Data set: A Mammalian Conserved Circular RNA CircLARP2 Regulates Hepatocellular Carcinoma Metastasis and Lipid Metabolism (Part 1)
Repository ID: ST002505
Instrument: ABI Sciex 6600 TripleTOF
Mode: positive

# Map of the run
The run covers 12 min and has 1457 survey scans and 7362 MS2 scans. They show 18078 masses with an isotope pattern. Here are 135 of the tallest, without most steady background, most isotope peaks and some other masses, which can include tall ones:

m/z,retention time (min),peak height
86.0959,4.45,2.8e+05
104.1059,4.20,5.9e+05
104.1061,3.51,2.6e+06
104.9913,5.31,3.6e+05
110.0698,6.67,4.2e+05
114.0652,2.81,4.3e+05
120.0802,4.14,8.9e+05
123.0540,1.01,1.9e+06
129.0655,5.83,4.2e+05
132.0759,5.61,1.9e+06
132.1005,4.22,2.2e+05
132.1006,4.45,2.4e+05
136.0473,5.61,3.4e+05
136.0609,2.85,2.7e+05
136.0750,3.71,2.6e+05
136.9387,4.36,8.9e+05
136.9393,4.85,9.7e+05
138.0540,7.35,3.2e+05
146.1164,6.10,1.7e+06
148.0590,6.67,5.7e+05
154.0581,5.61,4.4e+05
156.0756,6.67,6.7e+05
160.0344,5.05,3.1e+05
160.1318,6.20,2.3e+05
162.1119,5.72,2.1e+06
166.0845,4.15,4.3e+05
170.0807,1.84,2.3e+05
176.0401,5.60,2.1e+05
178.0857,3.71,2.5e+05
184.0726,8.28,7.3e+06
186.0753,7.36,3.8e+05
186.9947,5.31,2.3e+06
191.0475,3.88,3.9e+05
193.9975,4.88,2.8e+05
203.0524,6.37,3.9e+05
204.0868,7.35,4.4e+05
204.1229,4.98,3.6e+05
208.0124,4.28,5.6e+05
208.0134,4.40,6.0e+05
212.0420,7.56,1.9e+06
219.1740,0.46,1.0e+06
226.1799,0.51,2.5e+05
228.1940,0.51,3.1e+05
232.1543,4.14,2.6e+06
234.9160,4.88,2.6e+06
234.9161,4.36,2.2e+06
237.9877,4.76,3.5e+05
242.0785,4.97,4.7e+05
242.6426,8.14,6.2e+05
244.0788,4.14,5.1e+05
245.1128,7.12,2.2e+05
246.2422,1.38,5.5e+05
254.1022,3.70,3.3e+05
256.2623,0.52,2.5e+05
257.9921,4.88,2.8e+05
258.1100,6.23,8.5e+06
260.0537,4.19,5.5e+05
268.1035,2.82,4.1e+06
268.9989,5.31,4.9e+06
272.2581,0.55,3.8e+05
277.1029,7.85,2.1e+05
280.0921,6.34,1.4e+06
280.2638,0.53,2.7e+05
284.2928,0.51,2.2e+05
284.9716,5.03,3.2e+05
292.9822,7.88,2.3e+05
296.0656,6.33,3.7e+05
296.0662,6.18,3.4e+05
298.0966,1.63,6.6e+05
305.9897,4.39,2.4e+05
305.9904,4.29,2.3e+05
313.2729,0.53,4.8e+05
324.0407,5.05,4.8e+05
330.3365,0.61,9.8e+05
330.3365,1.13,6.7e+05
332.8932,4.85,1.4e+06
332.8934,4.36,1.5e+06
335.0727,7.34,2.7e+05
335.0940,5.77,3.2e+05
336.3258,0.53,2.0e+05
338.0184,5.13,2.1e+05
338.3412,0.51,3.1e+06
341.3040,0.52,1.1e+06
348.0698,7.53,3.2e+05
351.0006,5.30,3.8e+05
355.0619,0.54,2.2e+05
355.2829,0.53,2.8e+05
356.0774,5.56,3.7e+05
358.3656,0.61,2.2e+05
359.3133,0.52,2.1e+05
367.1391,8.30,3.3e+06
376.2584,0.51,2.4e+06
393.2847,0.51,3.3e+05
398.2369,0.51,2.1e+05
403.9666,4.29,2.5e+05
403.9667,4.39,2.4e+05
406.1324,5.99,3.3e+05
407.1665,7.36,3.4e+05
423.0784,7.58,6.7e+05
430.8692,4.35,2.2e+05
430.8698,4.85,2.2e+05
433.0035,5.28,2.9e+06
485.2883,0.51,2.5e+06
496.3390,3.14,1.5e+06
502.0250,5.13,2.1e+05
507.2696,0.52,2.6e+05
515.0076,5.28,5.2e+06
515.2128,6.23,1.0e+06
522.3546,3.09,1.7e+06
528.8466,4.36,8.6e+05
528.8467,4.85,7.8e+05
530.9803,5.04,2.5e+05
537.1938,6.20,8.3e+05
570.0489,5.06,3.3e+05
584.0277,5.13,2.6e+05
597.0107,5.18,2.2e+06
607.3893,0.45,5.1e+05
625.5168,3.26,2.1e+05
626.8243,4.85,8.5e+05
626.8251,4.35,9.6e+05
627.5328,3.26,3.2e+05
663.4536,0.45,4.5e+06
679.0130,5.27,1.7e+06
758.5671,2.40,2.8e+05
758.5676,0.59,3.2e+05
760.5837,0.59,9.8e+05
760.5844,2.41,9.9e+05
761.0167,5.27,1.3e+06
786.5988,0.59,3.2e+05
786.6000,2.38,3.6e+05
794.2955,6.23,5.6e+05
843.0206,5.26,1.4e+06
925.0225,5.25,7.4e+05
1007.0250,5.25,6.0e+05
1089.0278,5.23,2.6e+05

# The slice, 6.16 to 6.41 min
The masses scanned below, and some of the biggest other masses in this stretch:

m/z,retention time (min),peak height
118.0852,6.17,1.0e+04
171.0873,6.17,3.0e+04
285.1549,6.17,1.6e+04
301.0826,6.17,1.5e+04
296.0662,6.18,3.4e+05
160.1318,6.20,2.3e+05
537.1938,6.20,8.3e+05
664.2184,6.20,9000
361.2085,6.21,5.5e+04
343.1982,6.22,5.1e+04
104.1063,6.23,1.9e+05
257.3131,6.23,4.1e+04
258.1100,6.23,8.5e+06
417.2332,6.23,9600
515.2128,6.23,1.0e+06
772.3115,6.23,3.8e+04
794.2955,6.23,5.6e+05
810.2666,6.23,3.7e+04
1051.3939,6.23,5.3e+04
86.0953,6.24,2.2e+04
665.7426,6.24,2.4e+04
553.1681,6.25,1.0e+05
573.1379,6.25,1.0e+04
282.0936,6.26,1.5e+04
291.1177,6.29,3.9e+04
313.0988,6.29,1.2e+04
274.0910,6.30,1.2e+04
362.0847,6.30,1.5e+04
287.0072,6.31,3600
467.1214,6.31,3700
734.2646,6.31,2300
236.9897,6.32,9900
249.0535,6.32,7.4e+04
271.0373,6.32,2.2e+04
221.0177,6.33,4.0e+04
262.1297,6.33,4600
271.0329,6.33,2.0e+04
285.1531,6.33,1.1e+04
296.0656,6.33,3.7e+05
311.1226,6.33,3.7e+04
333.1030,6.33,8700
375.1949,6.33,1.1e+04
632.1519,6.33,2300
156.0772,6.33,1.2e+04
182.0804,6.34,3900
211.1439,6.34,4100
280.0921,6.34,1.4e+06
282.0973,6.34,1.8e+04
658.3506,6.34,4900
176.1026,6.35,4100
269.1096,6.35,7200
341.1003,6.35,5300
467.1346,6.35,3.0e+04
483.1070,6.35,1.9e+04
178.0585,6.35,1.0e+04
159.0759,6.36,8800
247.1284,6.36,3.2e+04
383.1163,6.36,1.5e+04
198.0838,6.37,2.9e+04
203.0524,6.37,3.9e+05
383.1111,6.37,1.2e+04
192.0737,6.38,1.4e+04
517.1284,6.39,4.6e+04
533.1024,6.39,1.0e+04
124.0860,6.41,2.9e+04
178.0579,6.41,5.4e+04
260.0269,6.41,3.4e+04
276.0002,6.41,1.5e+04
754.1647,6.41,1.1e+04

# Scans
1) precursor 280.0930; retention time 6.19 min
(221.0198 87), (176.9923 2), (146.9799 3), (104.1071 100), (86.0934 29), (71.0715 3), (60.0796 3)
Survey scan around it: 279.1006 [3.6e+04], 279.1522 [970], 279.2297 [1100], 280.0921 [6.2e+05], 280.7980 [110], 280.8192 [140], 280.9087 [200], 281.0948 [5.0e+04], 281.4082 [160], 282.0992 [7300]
[M+Na]+, C8H20NO6P, C[N+](C)(C)CCOP(=O)([O-])OCC(O)CO, Glycero-3-phosphocholine [level 2] Isomers are not excluded. Belongs to Lipids and lipid-like molecules / Glycerophospholipids.
Peaks: 60.0796: C3H10N+ protonated trimethylamine; 104.1071: C5H14NO+ choline; 176.9923: C3H7NaO5P+; 221.0198: C5H11NaO6P+ (*CCOP(=O)([O-])OCC(O)CO)

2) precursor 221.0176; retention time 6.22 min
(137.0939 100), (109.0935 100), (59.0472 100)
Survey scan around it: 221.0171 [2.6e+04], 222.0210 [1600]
The ion is C5H11NaO6P+. Possibly formed in the source. Much of the strong signal is not assigned to this ion.

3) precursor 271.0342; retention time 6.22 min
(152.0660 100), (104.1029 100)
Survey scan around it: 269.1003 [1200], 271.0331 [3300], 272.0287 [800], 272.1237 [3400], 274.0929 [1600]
The ion is C8H12N2NaO5S+. This ion alone may not settle the call. Much of the strong signal is not assigned to this ion.

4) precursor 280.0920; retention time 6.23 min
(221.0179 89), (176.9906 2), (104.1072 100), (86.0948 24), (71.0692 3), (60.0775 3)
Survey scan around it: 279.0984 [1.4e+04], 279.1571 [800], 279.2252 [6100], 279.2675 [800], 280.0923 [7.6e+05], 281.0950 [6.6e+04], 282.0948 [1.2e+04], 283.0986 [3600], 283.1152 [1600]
C8H20NO6P, seen as [M+Na]+. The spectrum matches Glycero-3-phosphocholine, C[N+](C)(C)CCOP(=O)([O-])OCC(O)CO (MSI level 2). Stereochemistry is not determined.
Peaks: 86.0948: C5H12N+; 104.1072: C5H14NO+ choline; 176.9906: C3H7NaO5P+; 221.0179: C5H11NaO6P+ (*CCOP(=O)([O-])OCC(O)CO)

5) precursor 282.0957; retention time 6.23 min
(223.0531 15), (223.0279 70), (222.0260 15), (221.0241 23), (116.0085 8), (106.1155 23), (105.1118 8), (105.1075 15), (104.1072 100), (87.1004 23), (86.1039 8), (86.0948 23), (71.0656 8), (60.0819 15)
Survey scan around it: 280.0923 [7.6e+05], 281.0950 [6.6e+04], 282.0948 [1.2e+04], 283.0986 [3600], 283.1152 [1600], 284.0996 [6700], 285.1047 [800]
Small ions: 104.1072 C5H14NO+, 86.0948 C5H12N+, 60.0819 C3H10N+. Possible markers: 104.1072 (choline), 86.0948 (leucine or isoleucine immonium). Formula: undetermined. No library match.

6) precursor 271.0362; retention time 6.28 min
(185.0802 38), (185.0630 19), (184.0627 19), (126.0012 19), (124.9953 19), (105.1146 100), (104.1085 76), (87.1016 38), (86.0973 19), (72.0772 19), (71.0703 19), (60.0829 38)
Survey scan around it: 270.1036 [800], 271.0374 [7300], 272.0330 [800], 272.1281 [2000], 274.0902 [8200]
The ion is C8H12N2NaO5S+. This ion alone may not settle the call. Much of the strong signal is not assigned to this ion.

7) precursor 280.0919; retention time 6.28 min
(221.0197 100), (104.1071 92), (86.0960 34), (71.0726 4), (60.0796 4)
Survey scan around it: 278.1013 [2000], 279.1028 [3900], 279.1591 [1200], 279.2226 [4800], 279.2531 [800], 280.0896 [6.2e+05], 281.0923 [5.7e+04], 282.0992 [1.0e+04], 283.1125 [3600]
C8H20NO6P, seen as [M+Na]+. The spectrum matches Glycero-3-phosphocholine, C[N+](C)(C)CCOP(=O)([O-])OCC(O)CO (MSI level 2). Compound class: Lipids and lipid-like molecules > Glycerophospholipids.
Peaks: 60.0796: C3H10N+ protonated trimethylamine; 86.0960: C5H12N+; 104.1071: C5H14NO+ choline; 221.0197: C5H11NaO6P+ (*CCOP(=O)([O-])OCC(O)CO)

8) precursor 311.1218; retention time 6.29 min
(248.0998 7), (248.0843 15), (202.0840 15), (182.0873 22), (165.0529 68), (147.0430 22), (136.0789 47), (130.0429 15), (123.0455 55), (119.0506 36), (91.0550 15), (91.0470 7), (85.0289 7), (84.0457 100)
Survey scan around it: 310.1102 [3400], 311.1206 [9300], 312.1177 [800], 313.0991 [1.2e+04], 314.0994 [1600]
Level 3: C14H18N2O6 | [M+H]+ | Glutamyltyrosine or isomer | NC(CCC(O)=NC(Cc1ccc(O)cc1)C(=O)O)C(=O)O. Belongs to Organic acids and derivatives > Carboxylic acids and derivatives.
Peaks: 84.0457: C4H6NO+; 91.0550: C7H7+; 119.0506: C8H7O+; 123.0455: C7H7O2+; 147.0430: C9H7O2+; 165.0529: C9H9O3+

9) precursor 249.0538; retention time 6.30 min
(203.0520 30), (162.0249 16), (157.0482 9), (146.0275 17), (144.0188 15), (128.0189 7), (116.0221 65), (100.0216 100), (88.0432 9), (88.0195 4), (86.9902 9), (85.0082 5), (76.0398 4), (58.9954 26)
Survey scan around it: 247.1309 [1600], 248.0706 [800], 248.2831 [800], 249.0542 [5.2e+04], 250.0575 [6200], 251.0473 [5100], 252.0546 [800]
Likely formula C8H12N2O5S ([M+H]+, ion C8H13N2O5S+). Likely class: Carboxylic acids and derivatives.
Peaks: 58.9954: C2H3S+; 86.9902: C3H3OS+; 100.0216: C4H6NS+; 146.0275: C5H8NO2S+; 157.0482: C7H9O4+ (loss of CH4N2OS)
Possible structures for C8H12N2O5S [M+H]+ (probability): 0.17 CC1(C(=O)O)NC(C(=O)NCC(=O)O)CS1 (in silico); 0.03 O=C(O)CNC(=O)C1CSCC(C(=O)O)N1 (in silico); 0.80 something else

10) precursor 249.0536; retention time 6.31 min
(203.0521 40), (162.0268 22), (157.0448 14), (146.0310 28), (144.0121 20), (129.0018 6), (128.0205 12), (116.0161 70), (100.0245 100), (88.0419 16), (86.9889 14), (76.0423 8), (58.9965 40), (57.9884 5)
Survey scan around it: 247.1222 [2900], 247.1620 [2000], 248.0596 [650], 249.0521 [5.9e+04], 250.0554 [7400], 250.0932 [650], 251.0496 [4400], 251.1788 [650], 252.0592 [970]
Likely formula C8H12N2O5S ([M+H]+, ion C8H13N2O5S+). Likely class: Carboxylic acids and derivatives.
Peaks: 58.9965: C2H3S+; 86.9889: C3H3OS+; 116.0161: C4H6NOS+; 129.0018: C5H5O2S+; 144.0121: C5H6NO2S+
Possible structures for C8H12N2O5S [M+H]+ (probability): 0.17 CC1(C(=O)O)NC(C(=O)NCC(=O)O)CS1 (in silico); 0.03 O=C(O)CNC(=O)C1CSCC(C(=O)O)N1 (in silico); 0.80 something else

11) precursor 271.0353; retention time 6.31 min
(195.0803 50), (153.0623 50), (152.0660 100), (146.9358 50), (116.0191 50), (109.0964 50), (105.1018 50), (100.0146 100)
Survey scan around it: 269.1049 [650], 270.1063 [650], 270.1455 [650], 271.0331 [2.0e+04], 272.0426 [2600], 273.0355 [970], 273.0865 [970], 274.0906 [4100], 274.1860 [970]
Likely formula C8H12N2O5S ([M+Na]+, ion C8H12N2NaO5S+). Likely class: Carboxylic acids and derivatives. This ion alone may not settle the call.
Peaks: 100.0146: C5H3NNa+; 146.9358: CNaO5S+; 153.0623: C5H10N2NaO2+

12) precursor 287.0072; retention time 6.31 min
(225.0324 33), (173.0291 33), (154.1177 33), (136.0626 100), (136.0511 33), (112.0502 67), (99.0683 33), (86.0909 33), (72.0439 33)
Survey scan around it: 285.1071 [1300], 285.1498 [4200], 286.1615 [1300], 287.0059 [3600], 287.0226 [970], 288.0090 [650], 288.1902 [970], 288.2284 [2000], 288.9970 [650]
Appears at about the same time as scan 9, and together they fit one molecule, C8H12N2O5S, as [M+H]+ there and [M+K]+ here. So this ion is probably C8H12KN2O5S+.
Peaks: 72.0439: C3H6NO+; 136.0511: C6H11KN+

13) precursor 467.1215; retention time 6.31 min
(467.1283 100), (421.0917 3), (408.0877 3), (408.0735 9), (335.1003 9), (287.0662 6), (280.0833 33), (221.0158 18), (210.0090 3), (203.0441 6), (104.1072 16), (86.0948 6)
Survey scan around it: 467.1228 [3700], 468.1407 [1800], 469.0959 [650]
Small ions: 104.1072 C5H14NO+, 86.0948 C5H12N+. Possible markers: 104.1072 (choline), 86.0948 (leucine or isoleucine immonium). Tentative formulas, best first: C19H23N4O8S+ 0.16. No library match.

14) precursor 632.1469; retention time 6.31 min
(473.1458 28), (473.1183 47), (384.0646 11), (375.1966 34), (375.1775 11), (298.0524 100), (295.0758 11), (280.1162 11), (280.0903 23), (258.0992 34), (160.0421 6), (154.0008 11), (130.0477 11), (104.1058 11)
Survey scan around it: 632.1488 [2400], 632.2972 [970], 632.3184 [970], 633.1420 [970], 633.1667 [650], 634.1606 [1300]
Small ions: 104.1058 C5H14NO+. Formula: undetermined. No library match.

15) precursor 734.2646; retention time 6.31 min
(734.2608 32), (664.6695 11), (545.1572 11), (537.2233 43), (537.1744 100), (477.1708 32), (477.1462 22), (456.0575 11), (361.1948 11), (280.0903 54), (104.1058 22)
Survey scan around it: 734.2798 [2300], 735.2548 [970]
Small ions: 104.1058 C5H14NO+. Possible markers: 104.1058 (choline). Tentative formulas, best first: C35H44NO16+ 0.22. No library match.

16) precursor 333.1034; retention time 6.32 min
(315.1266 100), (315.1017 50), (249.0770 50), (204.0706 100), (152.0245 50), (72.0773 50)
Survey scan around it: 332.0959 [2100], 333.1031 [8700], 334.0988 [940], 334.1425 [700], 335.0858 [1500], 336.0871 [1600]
Elutes with scan 8, and together they fit one molecule, C14H18N2O6, as [M+H]+ there and [M+Na]+ here. Tentatively Glutamyltyrosine, NC(CCC(=O)NC(Cc1ccc(O)cc1)C(=O)O)C(=O)O or a related isomer (C14H18N2O6, [M+Na]+). This scan alone may not settle the call.
Peaks: 249.0770: C13H13O5+ (loss of CH5N2NaO)
Possible structures for C14H18N2O6 [M+Na]+ (probability): 0.11 Glutamyltyrosine, NC(CCC(=O)NC(Cc1ccc(O)cc1)C(=O)O)C(=O)O; 0.05 NC(CCC(=O)OC(=O)C(N)Cc1ccc(O)cc1)C(=O)O; 0.84 something else

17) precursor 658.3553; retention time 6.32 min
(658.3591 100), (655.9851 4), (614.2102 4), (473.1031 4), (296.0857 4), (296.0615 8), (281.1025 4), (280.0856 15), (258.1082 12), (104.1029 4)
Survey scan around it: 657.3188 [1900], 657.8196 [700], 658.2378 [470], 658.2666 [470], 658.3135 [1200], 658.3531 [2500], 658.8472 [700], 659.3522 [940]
Tentative formulas, best first: C29H57NO13P+ 0.13. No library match. The spectrum may be mixed.

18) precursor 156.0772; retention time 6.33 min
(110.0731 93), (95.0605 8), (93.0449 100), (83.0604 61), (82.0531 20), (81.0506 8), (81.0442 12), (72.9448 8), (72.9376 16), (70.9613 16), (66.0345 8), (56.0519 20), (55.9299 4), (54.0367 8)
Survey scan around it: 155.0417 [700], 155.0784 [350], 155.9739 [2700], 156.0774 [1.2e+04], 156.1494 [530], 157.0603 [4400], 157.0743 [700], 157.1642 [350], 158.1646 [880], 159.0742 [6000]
C6H9N3O2, seen as [M+H]+. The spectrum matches histidine, NC(Cc1cnc[nH]1)C(=O)O (MSI level 2). Regioisomers cannot be ruled out by MS2.
Peaks: 66.0345: C4H4N+ (loss of C2H6N2O2); 81.0442: C4H5N2+ (*Cc1cnc[nH]1); 83.0604: C4H7N2+ (*Cc1cnc[nH]1); 93.0449: C5H5N2+ (loss of CH5NO2); 95.0605: C5H7N2+ (loss of CH3NO2)

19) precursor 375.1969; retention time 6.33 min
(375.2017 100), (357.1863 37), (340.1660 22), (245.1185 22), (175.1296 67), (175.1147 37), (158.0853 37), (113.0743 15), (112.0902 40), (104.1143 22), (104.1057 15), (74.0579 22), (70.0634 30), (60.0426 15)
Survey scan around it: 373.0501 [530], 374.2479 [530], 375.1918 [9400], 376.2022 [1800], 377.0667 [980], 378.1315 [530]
Neutral losses: H2O to 357.1863. Small ions: 104.1057 C5H14NO+. Possible markers: 104.1057 (choline). Formula: undetermined. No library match.

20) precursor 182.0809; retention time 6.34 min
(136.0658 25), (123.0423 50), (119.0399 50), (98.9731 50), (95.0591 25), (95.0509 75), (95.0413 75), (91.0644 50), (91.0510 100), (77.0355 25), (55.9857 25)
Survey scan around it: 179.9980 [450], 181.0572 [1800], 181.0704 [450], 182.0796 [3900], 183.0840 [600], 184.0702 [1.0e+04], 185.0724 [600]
The ion is C9H12NO3+. Much of the strong signal is not assigned to this ion.

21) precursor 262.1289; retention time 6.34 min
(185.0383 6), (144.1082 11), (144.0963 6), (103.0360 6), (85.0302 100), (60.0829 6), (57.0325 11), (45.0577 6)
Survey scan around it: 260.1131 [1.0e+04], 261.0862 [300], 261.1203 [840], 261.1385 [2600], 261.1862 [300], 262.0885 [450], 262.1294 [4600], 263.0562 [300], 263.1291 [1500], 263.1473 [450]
The ion is C11H20NO6+. This scan alone may not settle the call. Much of the strong signal is not assigned to this ion.

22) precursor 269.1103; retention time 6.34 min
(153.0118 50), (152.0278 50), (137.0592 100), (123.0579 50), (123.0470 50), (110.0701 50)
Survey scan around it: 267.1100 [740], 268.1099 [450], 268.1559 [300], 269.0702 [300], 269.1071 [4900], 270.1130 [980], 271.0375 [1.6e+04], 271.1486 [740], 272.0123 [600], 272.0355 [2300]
The ion is C10H18N2NaO5+. This ion alone may not settle the call. Much of the strong signal is not assigned to this ion.

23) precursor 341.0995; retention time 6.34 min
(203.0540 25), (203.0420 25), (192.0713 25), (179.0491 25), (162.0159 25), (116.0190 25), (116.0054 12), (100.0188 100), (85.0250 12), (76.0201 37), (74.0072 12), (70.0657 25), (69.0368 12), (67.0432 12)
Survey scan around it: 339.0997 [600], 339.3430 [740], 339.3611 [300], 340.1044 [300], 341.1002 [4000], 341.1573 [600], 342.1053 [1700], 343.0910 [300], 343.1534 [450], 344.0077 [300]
Neutral losses: C6H10O5 to 179.0491. Small ions: 70.0657 C4H8N+. Possible markers: 70.0657 (proline immonium). Formula: undetermined. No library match.

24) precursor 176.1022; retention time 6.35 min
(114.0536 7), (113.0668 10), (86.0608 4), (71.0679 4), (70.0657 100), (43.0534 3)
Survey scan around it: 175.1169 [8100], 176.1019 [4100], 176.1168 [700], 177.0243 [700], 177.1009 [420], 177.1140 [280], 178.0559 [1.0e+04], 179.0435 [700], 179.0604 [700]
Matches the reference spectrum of Citrulline. Formula C6H13N3O3, ion [M+H]+, structure N=C(O)NCCCC(N)C(=O)O.
Peaks: 70.0657: C4H8N+; 86.0608: C4H8NO+ (loss of C2H6N2O2); 114.0536: C5H8NO2+ (loss of CH6N2O)

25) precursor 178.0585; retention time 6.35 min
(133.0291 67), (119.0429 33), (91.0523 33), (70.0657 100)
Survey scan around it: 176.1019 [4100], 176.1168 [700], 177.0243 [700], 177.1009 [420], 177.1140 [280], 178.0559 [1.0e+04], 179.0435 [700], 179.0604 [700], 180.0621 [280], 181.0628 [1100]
Tentatively histidine, NC(Cc1c[nH]cn1)C(=O)O (C6H9N3O2, [M+Na]+). This scan alone may not settle the call.
Peaks: 70.0657: C4H8N+
Possible structures for C6H9N3O2 [M+Na]+ (probability): 0.59 histidine, NC(Cc1c[nH]cn1)C(=O)O; 0.41 something else

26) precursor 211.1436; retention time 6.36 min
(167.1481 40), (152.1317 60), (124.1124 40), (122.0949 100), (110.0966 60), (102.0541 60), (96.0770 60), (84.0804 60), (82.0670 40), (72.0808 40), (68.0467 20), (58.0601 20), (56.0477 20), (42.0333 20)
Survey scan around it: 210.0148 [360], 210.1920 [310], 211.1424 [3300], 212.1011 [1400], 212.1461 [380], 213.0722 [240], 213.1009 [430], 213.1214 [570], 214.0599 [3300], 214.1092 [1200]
Tentative composition C11H19N2O2+.
Peaks: 42.0333: C2H4N+; 72.0808: C4H10N+; 84.0804: C5H10N+; 102.0541: C4H8NO2+; 110.0966: C7H12N+; 122.0949: C8H12N+ (loss of C3H7NO2); 124.1124: C8H14N+ (loss of C3H5NO2)

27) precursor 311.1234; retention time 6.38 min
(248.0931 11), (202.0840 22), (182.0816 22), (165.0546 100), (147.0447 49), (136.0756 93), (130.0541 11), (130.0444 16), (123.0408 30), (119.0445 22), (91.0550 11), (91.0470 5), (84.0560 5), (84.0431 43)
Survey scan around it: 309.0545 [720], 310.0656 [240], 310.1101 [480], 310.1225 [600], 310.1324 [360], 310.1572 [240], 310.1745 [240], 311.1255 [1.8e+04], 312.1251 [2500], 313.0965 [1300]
Neutral formula C14H18N2O6 ([M+H]+); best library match Glutamyltyrosine, SMILES NC(CCC(O)=NC(Cc1ccc(O)cc1)C(=O)O)C(=O)O.
Peaks: 84.0431: C4H6NO+; 91.0550: C7H7+ benzyl/tropylium; 119.0445: C3H7N2O3+; 123.0408: C2H7N2O4+; 136.0756: C8H10NO+ tyrosine immonium; 147.0447: C9H7O2+; 165.0546: C9H9O3+ (*C(Cc1ccc(O)cc1)C(=O)O); 182.0816: C9H12NO3+; 248.0931: C13H14NO4+ (loss of CH5NO2)

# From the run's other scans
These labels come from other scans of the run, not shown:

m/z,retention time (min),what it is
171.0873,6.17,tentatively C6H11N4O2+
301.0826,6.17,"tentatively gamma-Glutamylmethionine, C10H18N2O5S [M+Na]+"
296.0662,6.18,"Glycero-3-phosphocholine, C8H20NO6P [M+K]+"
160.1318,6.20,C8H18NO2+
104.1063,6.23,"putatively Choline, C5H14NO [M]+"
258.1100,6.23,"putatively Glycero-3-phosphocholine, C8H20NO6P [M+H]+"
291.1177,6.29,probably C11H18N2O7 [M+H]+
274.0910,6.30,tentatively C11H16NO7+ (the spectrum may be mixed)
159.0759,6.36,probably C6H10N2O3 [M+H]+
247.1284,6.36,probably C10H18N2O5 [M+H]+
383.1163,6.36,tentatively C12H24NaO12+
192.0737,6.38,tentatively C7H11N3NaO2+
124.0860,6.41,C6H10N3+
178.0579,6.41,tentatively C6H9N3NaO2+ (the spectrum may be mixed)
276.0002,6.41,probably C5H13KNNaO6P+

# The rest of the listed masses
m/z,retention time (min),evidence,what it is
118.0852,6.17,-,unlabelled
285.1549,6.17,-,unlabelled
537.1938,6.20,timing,probably [2M+Na]+ of the molecule that gives 258.1100 (putatively Glycero-3-phosphocholine)
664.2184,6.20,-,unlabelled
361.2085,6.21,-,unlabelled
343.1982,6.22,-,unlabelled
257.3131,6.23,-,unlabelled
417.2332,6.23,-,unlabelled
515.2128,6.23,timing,probably [2M+H]+ of the molecule that gives 258.1100 (putatively Glycero-3-phosphocholine)
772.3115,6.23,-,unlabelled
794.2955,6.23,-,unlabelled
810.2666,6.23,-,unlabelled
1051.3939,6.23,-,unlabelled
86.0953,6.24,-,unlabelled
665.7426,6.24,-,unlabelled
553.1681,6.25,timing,probably [2M+K]+ of the molecule that gives 258.1100 (putatively Glycero-3-phosphocholine)
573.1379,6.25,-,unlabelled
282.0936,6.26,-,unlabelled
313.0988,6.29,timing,probably [M+Na]+ of the molecule that gives 291.1177 (C11H18N2O7)
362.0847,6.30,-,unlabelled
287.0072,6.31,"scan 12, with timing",probably [M+K]+ of the molecule that gives 249.0535 (C8H12N2O5S)
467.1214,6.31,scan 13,unlabelled
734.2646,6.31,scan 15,unlabelled
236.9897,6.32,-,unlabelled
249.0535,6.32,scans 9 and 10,probably C8H12N2O5S [M+H]+
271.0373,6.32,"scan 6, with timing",probably [M+Na]+ of the molecule that gives 249.0535 (C8H12N2O5S)
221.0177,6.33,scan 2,probably C5H11NaO6P+ (the spectrum may be mixed)
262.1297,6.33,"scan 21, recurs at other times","probably C11H20NO6+ (the spectrum may be mixed) (perhaps background, or a peak's tail)"
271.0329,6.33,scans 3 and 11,probably C8H12N2O5S [M+Na]+
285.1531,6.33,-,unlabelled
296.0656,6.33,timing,probably [M+K]+ of the molecule that gives 280.0921 (putatively Glycero-3-phosphocholine)
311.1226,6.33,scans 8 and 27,"putatively Glutamyltyrosine, C14H18N2O6 [M+H]+"
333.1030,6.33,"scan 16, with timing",probably [M+Na]+ of the molecule that gives 311.1226 (putatively Glutamyltyrosine)
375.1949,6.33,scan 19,unlabelled
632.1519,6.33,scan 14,unlabelled
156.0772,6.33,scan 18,"putatively histidine, C6H9N3O2 [M+H]+"
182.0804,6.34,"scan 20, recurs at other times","probably C9H12NO3+ (the spectrum may be mixed) (perhaps background, or a peak's tail)"
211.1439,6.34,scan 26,tentatively C11H19N2O2+
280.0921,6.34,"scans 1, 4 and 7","putatively Glycero-3-phosphocholine, C8H20NO6P [M+Na]+"
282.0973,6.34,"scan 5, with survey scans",probably an isotope peak of 280.0921
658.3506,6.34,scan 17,unlabelled
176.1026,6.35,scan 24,"putatively Citrulline, C6H13N3O3 [M+H]+"
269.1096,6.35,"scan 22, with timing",probably [M+Na]+ of the molecule that gives 247.1284 (C10H18N2O5)
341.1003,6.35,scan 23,unlabelled
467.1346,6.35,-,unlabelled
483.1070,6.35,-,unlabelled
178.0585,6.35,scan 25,"tentatively histidine, C6H9N3O2 [M+Na]+"
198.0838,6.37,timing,probably [M+Na]+ of the molecule that gives 176.1026 (putatively Citrulline)
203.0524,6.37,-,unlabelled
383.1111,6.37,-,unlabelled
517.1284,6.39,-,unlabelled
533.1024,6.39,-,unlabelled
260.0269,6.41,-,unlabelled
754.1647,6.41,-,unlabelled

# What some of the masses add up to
- At 6.23 min, 4 masses probably come from one molecule, putatively Glycero-3-phosphocholine (C8H20NO6P): 258.1100 [M+H]+, 515.2128 [2M+H]+, 537.1938 [2M+Na]+ and 553.1681 [2M+K]+.
- At 6.29 min, 2 masses probably come from one molecule, C11H18N2O7: 291.1177 [M+H]+ and 313.0988 [M+Na]+.
- At 6.32 min, 3 masses probably come from one molecule, C8H12N2O5S: 249.0535 [M+H]+, 271.0373 [M+Na]+ and 287.0072 [M+K]+.
- At 6.33 min, 2 masses probably come from one molecule, putatively Glutamyltyrosine (C14H18N2O6): 311.1226 [M+H]+ and 333.1030 [M+Na]+.
- At 6.34 min, 2 masses probably come from one molecule, putatively Glycero-3-phosphocholine (C8H20NO6P): 280.0921 [M+Na]+ and 296.0656 [M+K]+.
- At 6.35 min, 2 masses probably come from one molecule, putatively Citrulline (C6H13N3O3): 176.1026 [M+H]+ and 198.0838 [M+Na]+.
- At 6.36 min, 2 masses probably come from one molecule, C10H18N2O5: 247.1284 [M+H]+ and 269.1096 [M+Na]+.